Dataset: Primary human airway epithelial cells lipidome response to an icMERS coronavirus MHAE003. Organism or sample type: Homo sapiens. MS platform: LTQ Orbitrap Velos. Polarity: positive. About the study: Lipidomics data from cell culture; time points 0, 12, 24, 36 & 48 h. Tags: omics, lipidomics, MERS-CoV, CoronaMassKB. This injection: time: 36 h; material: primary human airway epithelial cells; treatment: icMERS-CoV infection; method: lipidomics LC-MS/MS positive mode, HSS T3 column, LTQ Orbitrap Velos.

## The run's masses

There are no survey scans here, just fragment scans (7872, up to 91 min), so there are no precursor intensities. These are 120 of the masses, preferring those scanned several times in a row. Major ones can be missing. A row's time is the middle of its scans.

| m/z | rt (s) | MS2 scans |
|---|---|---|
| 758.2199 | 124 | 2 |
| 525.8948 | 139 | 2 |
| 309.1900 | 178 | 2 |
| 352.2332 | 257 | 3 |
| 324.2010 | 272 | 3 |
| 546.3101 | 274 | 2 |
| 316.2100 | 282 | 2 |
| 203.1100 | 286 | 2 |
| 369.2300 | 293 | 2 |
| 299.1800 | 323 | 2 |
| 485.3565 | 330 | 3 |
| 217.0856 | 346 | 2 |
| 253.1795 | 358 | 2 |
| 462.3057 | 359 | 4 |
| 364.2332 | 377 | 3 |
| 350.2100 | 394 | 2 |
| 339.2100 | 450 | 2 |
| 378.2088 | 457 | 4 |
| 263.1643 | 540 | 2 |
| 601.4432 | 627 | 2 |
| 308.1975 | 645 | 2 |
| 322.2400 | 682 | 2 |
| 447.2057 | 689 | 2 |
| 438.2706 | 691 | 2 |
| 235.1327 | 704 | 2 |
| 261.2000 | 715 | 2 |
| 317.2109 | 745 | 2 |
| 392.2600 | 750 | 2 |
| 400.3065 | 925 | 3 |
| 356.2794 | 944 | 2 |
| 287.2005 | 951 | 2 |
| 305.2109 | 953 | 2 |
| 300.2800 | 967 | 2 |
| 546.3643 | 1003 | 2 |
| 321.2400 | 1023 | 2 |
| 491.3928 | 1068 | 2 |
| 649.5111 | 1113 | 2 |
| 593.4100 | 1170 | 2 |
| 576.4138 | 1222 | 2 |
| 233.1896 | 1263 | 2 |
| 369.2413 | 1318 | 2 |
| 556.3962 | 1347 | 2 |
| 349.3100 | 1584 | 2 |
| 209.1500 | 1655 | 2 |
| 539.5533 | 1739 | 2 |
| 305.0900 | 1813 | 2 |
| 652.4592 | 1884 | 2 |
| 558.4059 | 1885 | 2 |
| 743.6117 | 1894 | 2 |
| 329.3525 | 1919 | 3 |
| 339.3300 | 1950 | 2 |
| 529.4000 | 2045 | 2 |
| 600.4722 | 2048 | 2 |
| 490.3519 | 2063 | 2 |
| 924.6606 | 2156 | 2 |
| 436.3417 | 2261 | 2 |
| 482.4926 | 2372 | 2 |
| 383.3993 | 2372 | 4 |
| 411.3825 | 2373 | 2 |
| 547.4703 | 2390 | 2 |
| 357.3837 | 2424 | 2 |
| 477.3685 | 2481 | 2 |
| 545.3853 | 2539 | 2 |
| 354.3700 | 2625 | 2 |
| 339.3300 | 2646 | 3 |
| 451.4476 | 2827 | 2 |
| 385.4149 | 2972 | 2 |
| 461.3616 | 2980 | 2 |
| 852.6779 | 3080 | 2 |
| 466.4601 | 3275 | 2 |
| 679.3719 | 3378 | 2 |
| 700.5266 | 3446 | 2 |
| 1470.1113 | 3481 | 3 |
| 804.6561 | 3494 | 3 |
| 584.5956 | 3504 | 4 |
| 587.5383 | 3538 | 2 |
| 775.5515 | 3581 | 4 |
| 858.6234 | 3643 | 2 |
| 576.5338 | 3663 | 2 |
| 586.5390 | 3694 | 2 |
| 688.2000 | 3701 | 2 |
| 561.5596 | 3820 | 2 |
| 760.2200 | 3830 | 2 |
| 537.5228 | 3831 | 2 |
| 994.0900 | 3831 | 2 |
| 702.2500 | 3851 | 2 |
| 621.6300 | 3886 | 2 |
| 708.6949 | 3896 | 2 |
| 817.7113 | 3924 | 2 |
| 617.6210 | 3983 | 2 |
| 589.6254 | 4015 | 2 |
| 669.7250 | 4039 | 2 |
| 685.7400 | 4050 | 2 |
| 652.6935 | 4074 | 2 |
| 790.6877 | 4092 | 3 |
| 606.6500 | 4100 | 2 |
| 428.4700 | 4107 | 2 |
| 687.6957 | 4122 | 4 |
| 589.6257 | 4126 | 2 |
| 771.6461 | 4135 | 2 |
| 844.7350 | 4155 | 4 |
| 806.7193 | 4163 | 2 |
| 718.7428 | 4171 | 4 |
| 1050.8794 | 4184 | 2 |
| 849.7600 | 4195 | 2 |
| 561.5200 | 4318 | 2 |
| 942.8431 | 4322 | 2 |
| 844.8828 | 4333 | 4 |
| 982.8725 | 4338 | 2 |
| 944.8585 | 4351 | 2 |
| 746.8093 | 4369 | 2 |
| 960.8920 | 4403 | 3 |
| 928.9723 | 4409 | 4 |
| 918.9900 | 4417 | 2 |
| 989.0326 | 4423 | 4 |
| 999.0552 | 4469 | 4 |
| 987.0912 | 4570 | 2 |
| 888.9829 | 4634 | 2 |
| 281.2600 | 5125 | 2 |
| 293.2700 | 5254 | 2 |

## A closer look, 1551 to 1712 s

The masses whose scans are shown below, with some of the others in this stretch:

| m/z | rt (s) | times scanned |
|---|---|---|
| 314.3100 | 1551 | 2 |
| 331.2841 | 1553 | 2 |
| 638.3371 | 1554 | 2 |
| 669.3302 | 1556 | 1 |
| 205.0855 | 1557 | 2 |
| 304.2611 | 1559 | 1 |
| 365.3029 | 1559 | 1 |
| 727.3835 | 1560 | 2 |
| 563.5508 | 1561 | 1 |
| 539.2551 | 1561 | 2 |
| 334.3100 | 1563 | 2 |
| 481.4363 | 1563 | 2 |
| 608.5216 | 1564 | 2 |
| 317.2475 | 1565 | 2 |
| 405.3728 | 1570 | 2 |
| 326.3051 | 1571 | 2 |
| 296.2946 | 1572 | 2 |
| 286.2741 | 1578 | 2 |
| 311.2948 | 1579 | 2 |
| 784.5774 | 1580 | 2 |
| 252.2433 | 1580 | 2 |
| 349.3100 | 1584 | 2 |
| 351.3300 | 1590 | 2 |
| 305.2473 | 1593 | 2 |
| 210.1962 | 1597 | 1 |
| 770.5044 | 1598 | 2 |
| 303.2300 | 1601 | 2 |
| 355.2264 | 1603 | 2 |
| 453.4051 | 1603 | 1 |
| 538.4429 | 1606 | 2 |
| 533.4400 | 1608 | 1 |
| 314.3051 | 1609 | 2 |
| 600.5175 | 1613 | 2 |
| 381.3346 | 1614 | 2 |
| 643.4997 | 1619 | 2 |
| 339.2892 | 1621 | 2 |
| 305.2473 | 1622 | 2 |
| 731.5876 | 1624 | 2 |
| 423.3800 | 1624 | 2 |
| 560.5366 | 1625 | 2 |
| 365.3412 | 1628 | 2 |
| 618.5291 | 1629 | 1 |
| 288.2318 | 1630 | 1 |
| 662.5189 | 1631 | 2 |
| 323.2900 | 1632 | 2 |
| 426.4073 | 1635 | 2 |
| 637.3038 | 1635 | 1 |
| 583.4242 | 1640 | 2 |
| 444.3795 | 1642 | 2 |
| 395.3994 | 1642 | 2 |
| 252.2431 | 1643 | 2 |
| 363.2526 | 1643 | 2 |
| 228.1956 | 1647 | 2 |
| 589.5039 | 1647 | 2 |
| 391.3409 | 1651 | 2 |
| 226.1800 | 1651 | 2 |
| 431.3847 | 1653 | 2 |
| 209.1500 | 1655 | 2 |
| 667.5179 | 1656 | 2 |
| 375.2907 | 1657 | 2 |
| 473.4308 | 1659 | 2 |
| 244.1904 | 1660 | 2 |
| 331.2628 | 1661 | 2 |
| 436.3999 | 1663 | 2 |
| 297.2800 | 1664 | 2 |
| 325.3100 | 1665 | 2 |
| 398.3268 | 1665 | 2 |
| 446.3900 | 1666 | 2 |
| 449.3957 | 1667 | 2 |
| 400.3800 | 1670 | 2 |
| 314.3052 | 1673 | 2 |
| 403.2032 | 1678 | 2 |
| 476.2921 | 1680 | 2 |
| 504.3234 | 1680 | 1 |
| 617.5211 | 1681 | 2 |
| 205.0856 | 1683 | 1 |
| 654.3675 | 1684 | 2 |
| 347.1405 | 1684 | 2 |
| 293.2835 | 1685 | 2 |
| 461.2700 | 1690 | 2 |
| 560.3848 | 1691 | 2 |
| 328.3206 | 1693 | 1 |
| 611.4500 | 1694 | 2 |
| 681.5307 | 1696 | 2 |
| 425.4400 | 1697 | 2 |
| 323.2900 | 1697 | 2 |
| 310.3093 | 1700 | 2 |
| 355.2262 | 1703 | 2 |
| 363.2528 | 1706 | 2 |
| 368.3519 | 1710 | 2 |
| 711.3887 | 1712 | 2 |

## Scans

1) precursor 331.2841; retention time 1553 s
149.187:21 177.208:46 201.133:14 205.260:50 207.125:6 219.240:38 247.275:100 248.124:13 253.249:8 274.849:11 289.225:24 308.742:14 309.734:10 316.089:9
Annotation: Ion formula probably C19H39O4+. This scan alone may not settle the call. Some main peaks are unassigned, so the spectrum may be mixed.

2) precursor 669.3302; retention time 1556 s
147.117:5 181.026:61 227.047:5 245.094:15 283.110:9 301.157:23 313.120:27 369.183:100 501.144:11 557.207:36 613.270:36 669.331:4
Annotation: Neutral losses: C4H8 to 613.270. Tentative formulas, best first: C41H46N2NaO5+, score 0.12.

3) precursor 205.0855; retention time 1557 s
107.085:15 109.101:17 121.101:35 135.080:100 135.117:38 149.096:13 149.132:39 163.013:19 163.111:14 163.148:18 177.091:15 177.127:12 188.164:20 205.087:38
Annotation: Ion formula C12H13O3+; adduct and structure open.

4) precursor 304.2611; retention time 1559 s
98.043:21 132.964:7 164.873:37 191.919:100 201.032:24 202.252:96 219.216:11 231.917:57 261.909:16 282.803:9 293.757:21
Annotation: Ion formula C18H35NNaO+; adduct and structure open. This ion alone may not settle the call. Some main peaks are unassigned, so the spectrum may be mixed.

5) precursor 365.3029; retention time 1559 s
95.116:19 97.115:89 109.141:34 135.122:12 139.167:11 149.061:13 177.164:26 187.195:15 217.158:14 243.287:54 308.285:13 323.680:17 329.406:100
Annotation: Ion formula probably C23H41O3+. This scan alone may not settle the call. Some main peaks are unassigned, so the spectrum may be mixed.

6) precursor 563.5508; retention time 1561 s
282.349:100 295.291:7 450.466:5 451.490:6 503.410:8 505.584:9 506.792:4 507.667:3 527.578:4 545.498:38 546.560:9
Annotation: Ion formula probably C36H71N2O2+. This scan alone may not settle the call. Some main peaks are unassigned, so the spectrum may be mixed.

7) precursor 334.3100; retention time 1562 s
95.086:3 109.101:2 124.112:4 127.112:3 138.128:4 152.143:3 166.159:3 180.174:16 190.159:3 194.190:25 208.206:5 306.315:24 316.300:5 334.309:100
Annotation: Ion formula C22H40NO+; adduct and structure open. Estimated probability 0.99.
Annotated peaks:
- 334.309 C22H40NO+ precursor
- 316.300 C22H38N+ (loss of H2O)
- 306.315 C21H40N+ (loss of CO)
- 208.206 C14H26N+
- 194.190 C13H24N+
- 190.159 C13H20N+
- 180.174 C12H22N+
- 166.159 C11H20N+
- 152.143 C10H18N+
- 138.128 C9H16N+
- 127.112 C8H15O+
- 124.112 C8H14N+
- 109.101 C8H13+
- 95.086 C7H11+

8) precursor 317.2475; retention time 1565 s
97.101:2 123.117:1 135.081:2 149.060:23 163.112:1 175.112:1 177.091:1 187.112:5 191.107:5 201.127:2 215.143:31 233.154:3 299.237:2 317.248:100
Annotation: C21H33O2+; most likely C21H32O2 as [M+H]+. No structure assigned. Estimated probability 0.81.
Annotated peaks:
- 317.248 C21H33O2+ precursor
- 299.237 C21H31O+ (loss of H2O)
- 233.154 C15H21O2+ (loss of C6H12)
- 215.143 C15H19O+
- 201.127 C14H17O+
- 191.107 C12H15O2+
- 187.112 C13H15O+
- 149.060 C9H9O2+
- 135.081 C9H11O+
- 97.101 C7H13+

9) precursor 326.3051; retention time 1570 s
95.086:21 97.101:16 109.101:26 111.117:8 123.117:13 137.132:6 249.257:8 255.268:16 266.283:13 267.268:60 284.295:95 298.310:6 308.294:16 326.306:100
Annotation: C20H40NO2+; most likely C20H39NO2 as [M+H]+. No structure assigned. Estimated probability 0.93.
Candidates for C20H39NO2 [M+H]+, with the chance of each:
- N-(2-oxoethyl)octadecanamide, CCCCCCCCCCCCCCCCCC(=O)NCC=O 36%
- other 64%
Annotated peaks:
- 326.306 C20H40NO2+ precursor
- 308.294 C20H38NO+ (loss of H2O)
- 298.310 C19H40NO+ (loss of CO)
- 284.295 C18H38NO+ (loss of C2H2O)
- 267.268 C18H35O+ (loss of C2H5NO)
- 266.283 C18H36N+ (loss of C2H4O2)
- 255.268 C17H35O+ (loss of C3H5NO)
- 249.257 C18H33+ (loss of C2H7NO2)
- 137.132 C10H17+
- 123.117 C9H15+
- 111.117 C8H15+
- 109.101 C8H13+
- 97.101 C7H13+
- 95.086 C7H11+

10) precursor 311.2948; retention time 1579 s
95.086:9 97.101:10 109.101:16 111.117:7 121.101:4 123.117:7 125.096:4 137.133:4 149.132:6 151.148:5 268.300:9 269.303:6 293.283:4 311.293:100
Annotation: C20H39O2+; most likely C20H38O2 as [M+H]+. No structure assigned. Estimated probability 0.75.
Annotated peaks:
- 311.293 C20H39O2+ precursor
- 293.283 C20H37O+ (loss of H2O)
- 151.148 C11H19+
- 149.132 C11H17+
- 137.133 C10H17+
- 125.096 C8H13O+
- 123.117 C9H15+
- 121.101 C9H13+
- 111.117 C8H15+
- 109.101 C8H13+
- 97.101 C7H13+
- 95.086 C7H11+

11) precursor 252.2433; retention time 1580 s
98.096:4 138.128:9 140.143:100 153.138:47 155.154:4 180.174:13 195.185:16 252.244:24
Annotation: C15H30N3+; most likely C15H29N3 as [M+H]+. No structure assigned. Estimated probability 0.98.
Annotated peaks:
- 252.244 C15H30N3+ precursor
- 195.185 C12H23N2+ (loss of C3H7N)
- 180.174 C12H22N+ (loss of C3H8N2)
- 155.154 C9H19N2+ (loss of C6H11N)
- 153.138 C9H17N2+ (loss of C6H13N)
- 140.143 C9H18N+
- 138.128 C9H16N+

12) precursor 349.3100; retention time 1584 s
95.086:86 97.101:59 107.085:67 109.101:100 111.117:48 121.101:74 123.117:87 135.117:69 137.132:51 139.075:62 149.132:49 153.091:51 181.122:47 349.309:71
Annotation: Ion formula probably C23H41O2+. Estimated probability 0.85.
Annotated peaks:
- 349.309 C23H41O2+ precursor
- 181.122 C11H17O2+
- 153.091 C9H13O2+
- 149.132 C11H17+
- 139.075 C8H11O2+
- 137.132 C10H17+
- 135.117 C10H15+
- 123.117 C9H15+
- 121.101 C9H13+
- 111.117 C8H15+
- 109.101 C8H13+
- 107.085 C8H11+
- 97.101 C7H13+
- 95.086 C7H11+

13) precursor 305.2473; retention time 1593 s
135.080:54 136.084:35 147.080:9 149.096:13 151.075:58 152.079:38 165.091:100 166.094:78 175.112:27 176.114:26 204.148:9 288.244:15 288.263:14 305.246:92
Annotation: Ion formula C20H33O2+; adduct and structure open. Estimated probability 0.99.
Annotated peaks:
- 305.246 C20H33O2+ precursor
- 288.244 C20H32O+•
- 175.112 C12H15O+
- 165.091 C10H13O2+
- 151.075 C9H11O2+
- 149.096 C10H13O+
- 147.080 C10H11O+
- 135.080 C9H11O+

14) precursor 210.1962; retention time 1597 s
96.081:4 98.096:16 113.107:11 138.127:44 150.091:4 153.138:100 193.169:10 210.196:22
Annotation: C12H24N3+; most likely C12H23N3 as [M+H]+. No structure assigned. Estimated probability 0.85.
Annotated peaks:
- 210.196 C12H24N3+ precursor
- 193.169 C12H21N2+ (loss of NH3)
- 153.138 C9H17N2+ (loss of C3H7N)
- 138.127 C9H16N+ (loss of C3H8N2)
- 113.107 C6H13N2+ (loss of C6H11N)
- 98.096 C6H12N+
- 96.081 C6H10N+

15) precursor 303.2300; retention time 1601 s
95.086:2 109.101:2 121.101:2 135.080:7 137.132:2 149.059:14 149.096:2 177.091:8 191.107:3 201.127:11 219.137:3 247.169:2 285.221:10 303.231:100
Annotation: Ion formula C20H31O2+; adduct and structure open. Estimated probability 0.99.
Annotated peaks:
- 303.231 C20H31O2+ precursor
- 285.221 C20H29O+ (loss of H2O)
- 247.169 C16H23O2+ (loss of C4H8)
- 219.137 C14H19O2+ (loss of C6H12)
- 201.127 C14H17O+
- 191.107 C12H15O2+
- 177.091 C11H13O2+
- 149.096 C10H13O+
- 149.059 C9H9O2+
- 137.132 C10H17+
- 135.080 C9H11O+
- 121.101 C9H13+
- 109.101 C8H13+
- 95.086 C7H11+

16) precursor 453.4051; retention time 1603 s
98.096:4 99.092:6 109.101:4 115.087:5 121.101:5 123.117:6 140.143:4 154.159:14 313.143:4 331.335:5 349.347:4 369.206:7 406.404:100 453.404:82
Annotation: By mass alone: 154.159 C10H20N+, 123.117 C9H15+, 121.101 C9H13+, 99.092 C5H11N2+. Tentative formulas, best first: C27H53N2O3+, score 0.22.

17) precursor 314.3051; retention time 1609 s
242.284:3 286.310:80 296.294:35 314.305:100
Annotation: C19H40NO2+; most likely C19H39NO2 as [M+H]+. No structure assigned. Estimated probability 0.82.
Annotated peaks:
- 314.305 C19H40NO2+ precursor
- 296.294 C19H38NO+ (loss of H2O)
- 286.310 C18H40NO+ (loss of CO)

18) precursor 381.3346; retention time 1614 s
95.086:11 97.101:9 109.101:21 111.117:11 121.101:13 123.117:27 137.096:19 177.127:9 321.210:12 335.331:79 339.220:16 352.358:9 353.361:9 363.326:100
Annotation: Ion formula C24H45O3+; adduct and structure open. Estimated probability 0.99.
Annotated peaks:
- 363.326 C24H43O2+ (loss of H2O)
- 335.331 C23H43O+ (loss of CH2O2)
- 177.127 C12H17O+
- 137.096 C9H13O+
- 123.117 C9H15+
- 121.101 C9H13+
- 111.117 C8H15+
- 109.101 C8H13+
- 97.101 C7H13+
- 95.086 C7H11+

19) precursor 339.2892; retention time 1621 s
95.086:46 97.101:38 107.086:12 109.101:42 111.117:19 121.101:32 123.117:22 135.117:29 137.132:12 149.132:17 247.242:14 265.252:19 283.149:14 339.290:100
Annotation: Ion formula C21H39O3+; adduct and structure open. Estimated probability 1.00.
Annotated peaks:
- 339.290 C21H39O3+ precursor
- 265.252 C18H33O+ (loss of C3H6O2)
- 247.242 C18H31+ (loss of C3H8O3)
- 149.132 C11H17+
- 137.132 C10H17+
- 135.117 C10H15+
- 123.117 C9H15+
- 121.101 C9H13+
- 111.117 C8H15+
- 109.101 C8H13+
- 107.086 C8H11+
- 97.101 C7H13+
- 95.086 C7H11+

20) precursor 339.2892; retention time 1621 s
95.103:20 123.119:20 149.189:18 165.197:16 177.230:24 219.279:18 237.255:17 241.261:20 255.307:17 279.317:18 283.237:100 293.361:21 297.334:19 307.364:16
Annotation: Ion formula C21H39O3+; adduct and structure open. This scan alone may not settle the call. Some main peaks are unassigned, so the spectrum may be mixed.

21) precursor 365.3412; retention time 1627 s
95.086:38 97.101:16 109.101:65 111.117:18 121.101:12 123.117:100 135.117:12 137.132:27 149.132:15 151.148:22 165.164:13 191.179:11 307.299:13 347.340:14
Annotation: C24H45O2+; most likely C24H44O2 as [M+H]+. No structure assigned. Estimated probability 0.81.
Annotated peaks:
- 307.299 C21H39O+ (loss of C3H6O)
- 191.179 C14H23+
- 165.164 C12H21+
- 151.148 C11H19+
- 149.132 C11H17+
- 137.132 C10H17+
- 135.117 C10H15+
- 123.117 C9H15+
- 121.101 C9H13+
- 111.117 C8H15+
- 109.101 C8H13+
- 97.101 C7H13+
- 95.086 C7H11+

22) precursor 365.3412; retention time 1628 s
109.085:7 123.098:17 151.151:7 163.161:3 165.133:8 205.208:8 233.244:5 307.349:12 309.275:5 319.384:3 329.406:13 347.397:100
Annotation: Ion formula C24H45O2+; adduct and structure open. This scan alone may not settle the call. Some main peaks are unassigned, so the spectrum may be mixed.

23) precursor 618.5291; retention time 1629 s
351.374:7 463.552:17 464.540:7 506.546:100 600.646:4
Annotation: Likely inorganic or metal-containing ion. This scan alone may not settle the call. Estimated probability 0.78.

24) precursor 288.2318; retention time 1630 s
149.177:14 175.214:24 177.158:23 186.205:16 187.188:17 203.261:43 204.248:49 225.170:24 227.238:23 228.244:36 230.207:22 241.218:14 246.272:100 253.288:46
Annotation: Ion formula probably C19H30NO+. This scan alone may not settle the call.

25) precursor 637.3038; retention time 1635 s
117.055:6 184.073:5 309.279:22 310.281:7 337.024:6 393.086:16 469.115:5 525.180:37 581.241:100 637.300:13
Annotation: [M+H]+ of C33H50O8P2; best candidate, uncertain: CC(C)(C)c1ccc(OP2(=O)OCC3(CO2)COP(=O)(Oc2ccc(C(C)(C)C)cc2C(C)(C)C)OC3)c(C(C)(C)C)c1. This scan alone may not settle the call. Estimated probability 0.54.
Candidates for C33H50O8P2 [M+H]+, with the chance of each:
- CC(C)(C)c1ccc(OP2(=O)OCC3(CO2)COP(=O)(Oc2ccc(C(C)(C)C)cc2C(C)(C)C)OC3)c(C(C)(C)C)c1 54%
- other 46%
Annotated peaks:
- 637.300 C33H51O8P2+ precursor
- 581.241 C29H43O8P2+ (loss of C4H8)
- 525.180 C25H35O8P2+
- 469.115 C21H27O8P2+
- 393.086 C15H23O8P2+
- 309.279 C20H37O2+
- 117.055 C5H9O3+

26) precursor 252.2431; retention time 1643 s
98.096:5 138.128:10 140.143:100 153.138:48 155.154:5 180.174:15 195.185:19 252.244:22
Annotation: C15H30N3+; most likely C15H29N3 as [M+H]+. No structure assigned. Estimated probability 0.98.
Annotated peaks:
- 252.244 C15H30N3+ precursor
- 195.185 C12H23N2+ (loss of C3H7N)
- 180.174 C12H22N+ (loss of C3H8N2)
- 155.154 C9H19N2+ (loss of C6H11N)
- 153.138 C9H17N2+ (loss of C6H13N)
- 140.143 C9H18N+
- 138.128 C9H16N+
- 98.096 C6H12N+

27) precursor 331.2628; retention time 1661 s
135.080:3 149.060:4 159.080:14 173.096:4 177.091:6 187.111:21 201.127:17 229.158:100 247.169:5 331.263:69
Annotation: Ion formula C22H35O2+; adduct and structure open. Estimated probability 0.98.
Annotated peaks:
- 331.263 C22H35O2+ precursor
- 247.169 C16H23O2+ (loss of C6H12)
- 229.158 C16H21O+
- 201.127 C14H17O+
- 187.111 C13H15O+
- 177.091 C11H13O2+
- 173.096 C12H13O+
- 159.080 C11H11O+

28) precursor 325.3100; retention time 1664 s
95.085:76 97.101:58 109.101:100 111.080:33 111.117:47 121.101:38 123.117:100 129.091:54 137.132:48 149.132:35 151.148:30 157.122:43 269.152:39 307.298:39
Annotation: C21H41O2+; most likely C21H40O2 as [M+H]+. No structure assigned. Estimated probability 0.83.
Annotated peaks:
- 307.298 C21H39O+ (loss of H2O)
- 157.122 C9H17O2+
- 151.148 C11H19+
- 149.132 C11H17+
- 137.132 C10H17+
- 129.091 C7H13O2+
- 123.117 C9H15+
- 121.101 C9H13+
- 111.117 C8H15+
- 111.080 C7H11O+
- 109.101 C8H13+
- 97.101 C7H13+
- 95.085 C7H11+

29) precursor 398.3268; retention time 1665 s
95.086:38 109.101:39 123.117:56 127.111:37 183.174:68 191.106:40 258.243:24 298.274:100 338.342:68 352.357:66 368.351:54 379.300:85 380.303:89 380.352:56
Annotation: By mass alone: 123.117 C9H15+, 109.101 C8H13+, 95.086 C7H11+.

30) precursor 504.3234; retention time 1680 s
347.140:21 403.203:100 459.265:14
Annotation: Neutral losses: C2H7N to 459.265. Tentative formulas, best first: C29H47NO4P+, score 0.12.

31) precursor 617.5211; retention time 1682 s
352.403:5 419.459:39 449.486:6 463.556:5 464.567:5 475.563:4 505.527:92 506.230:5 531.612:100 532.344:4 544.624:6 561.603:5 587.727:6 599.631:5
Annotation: Likely inorganic or metal-containing ion. This scan alone may not settle the call. Estimated probability 0.78.

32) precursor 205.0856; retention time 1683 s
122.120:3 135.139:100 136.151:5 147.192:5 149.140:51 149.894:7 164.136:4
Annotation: Ion formula probably C12H13O3+. This scan alone may not settle the call. Some main peaks are unassigned, so the spectrum may be mixed.

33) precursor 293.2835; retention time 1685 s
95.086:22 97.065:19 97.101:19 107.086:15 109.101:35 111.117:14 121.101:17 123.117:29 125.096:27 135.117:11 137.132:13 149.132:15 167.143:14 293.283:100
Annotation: Ion formula C20H37O+; adduct and structure open. Estimated probability 1.00.
Annotated peaks:
- 293.283 C20H37O+ precursor
- 167.143 C11H19O+
- 149.132 C11H17+
- 137.132 C10H17+
- 135.117 C10H15+
- 125.096 C8H13O+
- 123.117 C9H15+
- 121.101 C9H13+
- 111.117 C8H15+
- 109.101 C8H13+
- 107.086 C8H11+
- 97.101 C7H13+
- 97.065 C6H9O+
- 95.086 C7H11+

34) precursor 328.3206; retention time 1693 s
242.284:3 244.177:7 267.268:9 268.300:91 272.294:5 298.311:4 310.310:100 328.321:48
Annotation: C20H42NO2+; most likely C20H41NO2 as [M+H]+. No structure assigned. Estimated probability 0.86.
Candidates for C20H41NO2 [M+H]+, with the chance of each:
- N-[(2S,3R)-3-hydroxyoctadecan-2-yl]acetamide, CCCCCCCCCCCCCCCC(O)C(C)NC(C)=O 10%
- N-(18-hydroxyoctadecyl)acetamide, CC(=O)NCCCCCCCCCCCCCCCCCCO 7%
- NAE 18:0, CCCCCCCCCCCCCCCCCC(=O)NCCO 4%
- other 79%
Annotated peaks:
- 328.321 C20H42NO2+ precursor
- 310.310 C20H40NO+ (loss of H2O)
- 272.294 C17H38NO+ (loss of C3H4O)
- 268.300 C18H38N+ (loss of C2H4O2)
- 267.268 C18H35O+ (loss of C2H7NO)

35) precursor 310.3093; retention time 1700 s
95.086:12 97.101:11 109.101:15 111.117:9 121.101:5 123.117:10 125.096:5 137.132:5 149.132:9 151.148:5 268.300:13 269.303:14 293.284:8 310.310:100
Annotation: Ion formula probably C20H40NO+. Estimated probability 0.83.
Annotated peaks:
- 310.310 C20H40NO+ precursor
- 293.284 C20H37O+ (loss of NH3)
- 268.300 C18H38N+ (loss of C2H2O)
- 151.148 C11H19+
- 149.132 C11H17+
- 137.132 C10H17+
- 125.096 C8H13O+
- 123.117 C9H15+
- 121.101 C9H13+
- 111.117 C8H15+
- 109.101 C8H13+
- 97.101 C7H13+
- 95.086 C7H11+

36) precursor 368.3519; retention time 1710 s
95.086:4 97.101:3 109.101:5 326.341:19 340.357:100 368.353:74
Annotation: Ion formula probably C23H46NO2+. Estimated probability 0.81.
Annotated peaks:
- 368.353 C23H46NO2+ precursor
- 340.357 C22H46NO+ (loss of CO)
- 326.341 C21H44NO+ (loss of C2H2O)
- 109.101 C8H13+
- 95.086 C7H11+

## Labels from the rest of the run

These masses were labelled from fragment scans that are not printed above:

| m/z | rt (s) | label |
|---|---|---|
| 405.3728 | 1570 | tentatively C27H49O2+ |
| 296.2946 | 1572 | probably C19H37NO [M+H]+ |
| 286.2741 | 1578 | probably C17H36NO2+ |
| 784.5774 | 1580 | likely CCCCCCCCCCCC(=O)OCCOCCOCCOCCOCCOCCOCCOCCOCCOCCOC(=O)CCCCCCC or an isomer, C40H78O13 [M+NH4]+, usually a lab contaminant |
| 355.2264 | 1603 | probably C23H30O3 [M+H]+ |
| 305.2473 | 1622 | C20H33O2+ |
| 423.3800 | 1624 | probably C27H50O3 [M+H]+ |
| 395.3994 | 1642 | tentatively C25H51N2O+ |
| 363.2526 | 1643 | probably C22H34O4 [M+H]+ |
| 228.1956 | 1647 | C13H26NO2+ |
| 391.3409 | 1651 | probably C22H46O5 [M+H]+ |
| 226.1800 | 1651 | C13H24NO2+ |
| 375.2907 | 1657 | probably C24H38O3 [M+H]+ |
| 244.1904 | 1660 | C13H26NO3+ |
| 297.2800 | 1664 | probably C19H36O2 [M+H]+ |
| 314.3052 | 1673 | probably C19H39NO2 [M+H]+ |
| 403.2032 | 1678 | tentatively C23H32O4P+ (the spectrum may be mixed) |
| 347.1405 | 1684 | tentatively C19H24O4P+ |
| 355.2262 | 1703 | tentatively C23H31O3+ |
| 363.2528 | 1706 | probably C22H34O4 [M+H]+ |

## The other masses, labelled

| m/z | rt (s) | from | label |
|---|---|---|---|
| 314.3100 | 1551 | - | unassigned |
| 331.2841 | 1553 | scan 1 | tentatively C19H39O4+ (the spectrum may be mixed) |
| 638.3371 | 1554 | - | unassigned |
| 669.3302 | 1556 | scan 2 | unassigned |
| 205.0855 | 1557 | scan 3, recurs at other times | probably C12H13O3+ (perhaps background, or a peak's tail) |
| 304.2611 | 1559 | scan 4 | probably C18H35NNaO+ (the spectrum may be mixed) |
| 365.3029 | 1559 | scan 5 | tentatively C23H41O3+ (the spectrum may be mixed) |
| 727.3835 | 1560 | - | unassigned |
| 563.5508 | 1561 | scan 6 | tentatively C36H71N2O2+ (the spectrum may be mixed) |
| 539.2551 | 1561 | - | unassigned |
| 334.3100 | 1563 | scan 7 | C22H40NO+ |
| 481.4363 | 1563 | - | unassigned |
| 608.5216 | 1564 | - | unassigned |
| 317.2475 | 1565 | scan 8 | probably C21H32O2 [M+H]+ |
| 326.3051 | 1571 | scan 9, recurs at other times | probably C20H39NO2 [M+H]+ (perhaps background, or a peak's tail) |
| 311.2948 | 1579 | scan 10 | probably C20H38O2 [M+H]+ |
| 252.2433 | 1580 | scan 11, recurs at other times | probably C15H29N3 [M+H]+ (perhaps background, or a peak's tail) |
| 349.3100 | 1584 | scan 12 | tentatively C23H41O2+ |
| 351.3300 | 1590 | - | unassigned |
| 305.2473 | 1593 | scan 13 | C20H33O2+ |
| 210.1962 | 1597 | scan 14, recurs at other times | probably C12H23N3 [M+H]+ (perhaps background, or a peak's tail) |
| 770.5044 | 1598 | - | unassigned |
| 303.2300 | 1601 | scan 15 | C20H31O2+ |
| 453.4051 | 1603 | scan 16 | unassigned |
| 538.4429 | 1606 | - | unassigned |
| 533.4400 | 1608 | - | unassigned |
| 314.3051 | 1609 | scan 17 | probably C19H39NO2 [M+H]+ |
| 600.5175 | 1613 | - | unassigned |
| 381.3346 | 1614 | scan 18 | C24H45O3+ |
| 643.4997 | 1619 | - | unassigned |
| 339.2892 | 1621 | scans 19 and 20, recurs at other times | C21H39O3+ (perhaps background, or a peak's tail) |
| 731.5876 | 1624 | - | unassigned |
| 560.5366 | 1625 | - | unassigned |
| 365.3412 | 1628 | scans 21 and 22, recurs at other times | probably C24H44O2 [M+H]+ (perhaps background, or a peak's tail) |
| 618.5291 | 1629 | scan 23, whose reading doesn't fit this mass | unassigned |
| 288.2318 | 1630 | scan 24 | tentatively C19H30NO+ |
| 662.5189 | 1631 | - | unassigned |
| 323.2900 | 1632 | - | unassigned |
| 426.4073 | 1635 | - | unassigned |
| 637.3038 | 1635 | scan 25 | tentatively CC(C)(C)c1ccc(OP2(=O)OCC3(CO2)COP(=O)(Oc2ccc(C(C)(C)C)cc2C(C)(C)C)OC3)c(C(C)(C)C)c1, C33H50O8P2 [M+H]+, usually a lab contaminant |
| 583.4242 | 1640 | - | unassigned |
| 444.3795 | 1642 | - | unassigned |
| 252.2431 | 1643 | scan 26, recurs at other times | probably C15H29N3 [M+H]+ (perhaps background, or a peak's tail) |
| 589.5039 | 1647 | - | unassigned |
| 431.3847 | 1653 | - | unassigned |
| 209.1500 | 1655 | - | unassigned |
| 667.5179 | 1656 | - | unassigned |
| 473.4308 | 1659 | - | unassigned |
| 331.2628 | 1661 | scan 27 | C22H35O2+ |
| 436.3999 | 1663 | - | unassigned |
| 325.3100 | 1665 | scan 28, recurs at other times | probably C21H40O2 [M+H]+ (perhaps background, or a peak's tail) |
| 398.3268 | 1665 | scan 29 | unassigned |
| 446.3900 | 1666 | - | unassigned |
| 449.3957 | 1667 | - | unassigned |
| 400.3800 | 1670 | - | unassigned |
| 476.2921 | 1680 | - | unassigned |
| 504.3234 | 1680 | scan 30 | unassigned |
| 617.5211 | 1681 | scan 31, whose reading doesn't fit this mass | unassigned |
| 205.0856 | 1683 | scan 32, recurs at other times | tentatively C12H13O3+ (the spectrum may be mixed) (perhaps background, or a peak's tail) |
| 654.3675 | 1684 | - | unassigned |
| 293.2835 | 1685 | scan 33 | C20H37O+ |
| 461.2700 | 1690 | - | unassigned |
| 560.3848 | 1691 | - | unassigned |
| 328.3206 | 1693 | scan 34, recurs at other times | probably C20H41NO2 [M+H]+ (perhaps background, or a peak's tail) |
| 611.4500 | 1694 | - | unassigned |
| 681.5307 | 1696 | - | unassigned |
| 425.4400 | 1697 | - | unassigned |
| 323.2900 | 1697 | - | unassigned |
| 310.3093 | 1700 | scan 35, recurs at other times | tentatively C20H40NO+ (perhaps background, or a peak's tail) |
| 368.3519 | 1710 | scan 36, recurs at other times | tentatively C23H46NO2+ (perhaps background, or a peak's tail) |
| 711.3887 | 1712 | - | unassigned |